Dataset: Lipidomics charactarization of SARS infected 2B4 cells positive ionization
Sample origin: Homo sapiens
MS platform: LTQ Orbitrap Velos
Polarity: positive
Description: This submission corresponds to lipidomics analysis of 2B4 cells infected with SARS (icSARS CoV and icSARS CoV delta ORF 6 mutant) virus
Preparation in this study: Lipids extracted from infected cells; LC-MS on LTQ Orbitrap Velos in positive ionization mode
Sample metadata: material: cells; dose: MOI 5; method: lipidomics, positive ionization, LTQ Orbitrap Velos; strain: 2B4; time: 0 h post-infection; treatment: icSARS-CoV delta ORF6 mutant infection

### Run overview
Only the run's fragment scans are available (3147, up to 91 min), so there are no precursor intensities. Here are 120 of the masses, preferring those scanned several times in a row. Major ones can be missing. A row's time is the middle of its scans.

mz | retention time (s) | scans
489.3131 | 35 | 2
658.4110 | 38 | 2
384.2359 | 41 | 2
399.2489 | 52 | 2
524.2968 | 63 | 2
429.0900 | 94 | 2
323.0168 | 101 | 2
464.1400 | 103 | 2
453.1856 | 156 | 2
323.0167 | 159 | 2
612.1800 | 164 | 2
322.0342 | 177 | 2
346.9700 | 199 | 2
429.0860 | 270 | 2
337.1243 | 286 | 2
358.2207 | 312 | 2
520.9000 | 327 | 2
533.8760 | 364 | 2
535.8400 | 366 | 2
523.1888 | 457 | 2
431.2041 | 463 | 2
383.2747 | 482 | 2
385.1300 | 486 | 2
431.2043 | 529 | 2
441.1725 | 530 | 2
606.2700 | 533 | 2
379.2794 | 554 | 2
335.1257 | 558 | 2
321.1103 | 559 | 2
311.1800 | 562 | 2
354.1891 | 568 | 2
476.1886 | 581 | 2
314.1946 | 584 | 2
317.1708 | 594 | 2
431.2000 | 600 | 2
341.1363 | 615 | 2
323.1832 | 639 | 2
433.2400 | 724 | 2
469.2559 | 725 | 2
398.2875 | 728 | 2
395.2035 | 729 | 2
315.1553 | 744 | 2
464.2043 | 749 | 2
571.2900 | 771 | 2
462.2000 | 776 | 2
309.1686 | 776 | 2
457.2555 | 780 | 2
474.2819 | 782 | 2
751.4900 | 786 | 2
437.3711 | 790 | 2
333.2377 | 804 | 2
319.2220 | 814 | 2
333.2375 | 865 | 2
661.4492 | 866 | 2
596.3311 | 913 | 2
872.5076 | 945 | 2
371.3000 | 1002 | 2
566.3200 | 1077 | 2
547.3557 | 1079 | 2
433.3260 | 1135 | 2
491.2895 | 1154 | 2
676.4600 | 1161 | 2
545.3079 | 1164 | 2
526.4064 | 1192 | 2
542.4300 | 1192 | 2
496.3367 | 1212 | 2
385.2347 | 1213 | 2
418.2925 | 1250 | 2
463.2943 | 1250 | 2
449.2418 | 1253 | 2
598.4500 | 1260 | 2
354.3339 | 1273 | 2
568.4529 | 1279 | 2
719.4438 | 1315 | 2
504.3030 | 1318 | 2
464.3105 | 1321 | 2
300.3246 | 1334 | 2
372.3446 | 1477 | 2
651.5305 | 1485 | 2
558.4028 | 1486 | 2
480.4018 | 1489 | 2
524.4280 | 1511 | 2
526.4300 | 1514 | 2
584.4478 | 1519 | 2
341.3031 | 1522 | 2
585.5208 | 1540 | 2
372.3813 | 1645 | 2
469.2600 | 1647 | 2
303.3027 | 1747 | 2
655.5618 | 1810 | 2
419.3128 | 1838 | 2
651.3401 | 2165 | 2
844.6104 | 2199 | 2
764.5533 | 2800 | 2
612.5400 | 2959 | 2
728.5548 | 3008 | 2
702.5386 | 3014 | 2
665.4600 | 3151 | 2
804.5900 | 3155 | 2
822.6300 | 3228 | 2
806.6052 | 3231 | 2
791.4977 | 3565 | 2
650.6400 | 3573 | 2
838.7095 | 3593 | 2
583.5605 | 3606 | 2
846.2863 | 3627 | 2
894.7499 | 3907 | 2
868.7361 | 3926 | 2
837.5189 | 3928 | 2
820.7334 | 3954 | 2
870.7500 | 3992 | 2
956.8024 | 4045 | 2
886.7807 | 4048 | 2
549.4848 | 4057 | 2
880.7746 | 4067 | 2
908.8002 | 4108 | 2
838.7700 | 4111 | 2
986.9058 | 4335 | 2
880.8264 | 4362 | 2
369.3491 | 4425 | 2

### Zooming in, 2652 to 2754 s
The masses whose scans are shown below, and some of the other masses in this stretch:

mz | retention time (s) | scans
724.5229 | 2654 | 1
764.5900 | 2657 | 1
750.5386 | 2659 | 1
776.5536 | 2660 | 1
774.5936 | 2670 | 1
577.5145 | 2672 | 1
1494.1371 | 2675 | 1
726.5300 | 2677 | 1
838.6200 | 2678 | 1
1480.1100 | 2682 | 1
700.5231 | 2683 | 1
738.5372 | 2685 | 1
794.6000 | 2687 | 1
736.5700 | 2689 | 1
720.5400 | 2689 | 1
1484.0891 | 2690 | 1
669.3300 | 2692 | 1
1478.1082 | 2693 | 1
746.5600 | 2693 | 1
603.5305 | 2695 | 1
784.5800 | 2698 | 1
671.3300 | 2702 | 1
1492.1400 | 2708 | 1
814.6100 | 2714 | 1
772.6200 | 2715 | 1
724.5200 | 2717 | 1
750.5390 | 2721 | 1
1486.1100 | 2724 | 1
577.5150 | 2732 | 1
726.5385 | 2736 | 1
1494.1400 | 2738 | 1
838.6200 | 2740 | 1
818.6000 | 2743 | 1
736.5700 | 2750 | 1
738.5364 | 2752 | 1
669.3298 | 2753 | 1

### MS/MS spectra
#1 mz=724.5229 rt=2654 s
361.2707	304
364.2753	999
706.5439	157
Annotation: Ion formula probably C41H75NO7P+. (p = 0.84). Likely class: Glycerophospholipids.
Peak assignments:
361.2707 = C23H37O3+

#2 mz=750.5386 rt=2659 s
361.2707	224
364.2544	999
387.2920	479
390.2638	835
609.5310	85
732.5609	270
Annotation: Ion formula probably C43H77NO7P+. (p = 0.79).
Peak assignments:
361.2707 = C23H37O3+
387.2920 = C28H37N+•
390.2638 = C23H36NO4+

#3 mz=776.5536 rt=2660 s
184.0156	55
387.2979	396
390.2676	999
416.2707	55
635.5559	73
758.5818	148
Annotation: Ion formula probably C45H79NO7P+. This scan alone may not settle the call. (p = 0.89).
Peak assignments:
184.0156 = C7H7NO3P+

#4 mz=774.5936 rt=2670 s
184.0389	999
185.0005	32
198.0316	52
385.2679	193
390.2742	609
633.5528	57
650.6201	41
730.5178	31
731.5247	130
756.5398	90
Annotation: Ion formula probably C43H85NO8P+. This scan alone may not settle the call. (p = 0.60).
Peak assignments:
184.0389 = C11H6NO2+
385.2679 = C18H42O6P+
390.2742 = C20H41NO4P+
633.5528 = C37H78O5P+

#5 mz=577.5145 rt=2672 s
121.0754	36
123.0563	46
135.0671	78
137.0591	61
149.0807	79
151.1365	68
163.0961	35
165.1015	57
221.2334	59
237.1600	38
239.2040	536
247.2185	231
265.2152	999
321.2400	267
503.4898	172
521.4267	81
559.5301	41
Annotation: C37H69O4+; most likely C37H70O5 as [M+H-H2O]+. No structure assigned. (p = 0.83). Likely class: Glycerolipids. This scan alone may not settle the call.
Peak assignments:
137.0591 = C8H9O2+
149.0807 = C6H13O4+
265.2152 = C17H29O2+
321.2400 = C20H33O3+

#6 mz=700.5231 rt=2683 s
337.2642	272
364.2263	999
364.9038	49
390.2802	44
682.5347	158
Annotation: Ion formula probably C39H75NO7P+. This scan alone may not settle the call. (p = 0.70).
Peak assignments:
364.2263 = C24H30NO2+

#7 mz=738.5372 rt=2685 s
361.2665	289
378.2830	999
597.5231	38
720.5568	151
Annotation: Ion formula probably C42H77NO7P+. This scan alone may not settle the call.

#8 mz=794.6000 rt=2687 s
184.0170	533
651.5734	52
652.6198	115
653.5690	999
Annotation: Ion formula probably C46H85NO7P+.

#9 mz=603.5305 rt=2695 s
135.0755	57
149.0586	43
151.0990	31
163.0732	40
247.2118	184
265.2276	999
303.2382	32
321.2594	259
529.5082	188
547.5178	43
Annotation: The ion is C39H71O4+. This scan alone may not settle the call.

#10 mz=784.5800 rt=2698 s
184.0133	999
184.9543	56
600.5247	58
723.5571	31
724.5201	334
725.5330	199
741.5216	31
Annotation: Ion formula probably C44H83NO8P+.

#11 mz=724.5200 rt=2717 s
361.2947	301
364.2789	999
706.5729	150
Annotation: Ion formula probably C41H75NO7P+. This scan alone may not settle the call.

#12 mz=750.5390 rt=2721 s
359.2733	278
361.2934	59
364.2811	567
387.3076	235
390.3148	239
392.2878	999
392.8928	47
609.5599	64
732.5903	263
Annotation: The ion is C43H77NO7P+. This scan alone may not settle the call.

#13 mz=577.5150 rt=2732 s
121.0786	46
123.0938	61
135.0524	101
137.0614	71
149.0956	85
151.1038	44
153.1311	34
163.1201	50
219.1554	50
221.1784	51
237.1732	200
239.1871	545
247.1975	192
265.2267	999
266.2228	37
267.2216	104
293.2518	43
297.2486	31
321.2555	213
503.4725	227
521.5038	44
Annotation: Ion formula probably C37H69O4+. This scan alone may not settle the call.

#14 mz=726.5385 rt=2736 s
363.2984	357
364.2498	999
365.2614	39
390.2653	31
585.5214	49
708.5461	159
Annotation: The ion is C41H77NO7P+. (p = 0.92).
Peak assignments:
585.5214 = C39H69O3+

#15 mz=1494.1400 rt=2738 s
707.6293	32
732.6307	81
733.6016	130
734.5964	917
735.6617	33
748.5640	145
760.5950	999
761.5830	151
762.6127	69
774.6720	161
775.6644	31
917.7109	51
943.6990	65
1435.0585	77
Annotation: Ion formula probably C80H164N2NaO16P2+. This ion alone may not settle the call. Much of the strong signal is not assigned to this ion.

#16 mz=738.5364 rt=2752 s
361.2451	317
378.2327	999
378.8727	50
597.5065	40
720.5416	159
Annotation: Ion formula probably C42H77NO7P+. (p = 0.86) Likely class: Glycerophospholipids. This scan alone may not settle the call.

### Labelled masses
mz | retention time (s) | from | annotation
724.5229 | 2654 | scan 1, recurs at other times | tentatively C41H75NO7P+ (perhaps background, or a peak's tail)
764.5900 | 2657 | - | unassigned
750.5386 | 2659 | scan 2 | tentatively C43H77NO7P+
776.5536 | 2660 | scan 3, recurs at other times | tentatively C45H79NO7P+ (perhaps background, or a peak's tail)
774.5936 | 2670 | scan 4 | tentatively C43H85NO8P+
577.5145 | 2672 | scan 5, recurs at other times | probably C37H70O5 [M+H-H2O]+ (perhaps background, or a peak's tail)
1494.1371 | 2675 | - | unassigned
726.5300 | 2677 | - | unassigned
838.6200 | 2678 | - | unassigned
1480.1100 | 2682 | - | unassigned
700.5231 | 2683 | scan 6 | tentatively C39H75NO7P+
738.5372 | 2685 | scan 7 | tentatively C42H77NO7P+
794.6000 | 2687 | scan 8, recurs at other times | tentatively C46H85NO7P+ (perhaps background, or a peak's tail)
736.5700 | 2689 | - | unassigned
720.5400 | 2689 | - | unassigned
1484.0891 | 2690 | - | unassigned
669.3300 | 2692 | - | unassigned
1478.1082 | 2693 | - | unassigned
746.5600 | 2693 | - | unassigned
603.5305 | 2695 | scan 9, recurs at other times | probably C39H71O4+ (perhaps background, or a peak's tail)
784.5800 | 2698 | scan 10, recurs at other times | tentatively C44H83NO8P+ (perhaps background, or a peak's tail)
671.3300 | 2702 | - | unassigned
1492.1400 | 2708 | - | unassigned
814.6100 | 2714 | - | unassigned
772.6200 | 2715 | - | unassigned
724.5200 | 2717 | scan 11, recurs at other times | tentatively C41H75NO7P+ (perhaps background, or a peak's tail)
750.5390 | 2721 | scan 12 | probably C43H77NO7P+
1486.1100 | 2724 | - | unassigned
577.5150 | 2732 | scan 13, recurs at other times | tentatively C37H69O4+ (perhaps background, or a peak's tail)
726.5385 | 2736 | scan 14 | C41H77NO7P+
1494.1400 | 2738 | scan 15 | tentatively C80H164N2NaO16P2+ (the spectrum may be mixed)
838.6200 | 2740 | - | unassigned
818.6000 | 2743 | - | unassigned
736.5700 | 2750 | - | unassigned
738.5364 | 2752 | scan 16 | tentatively C42H77NO7P+
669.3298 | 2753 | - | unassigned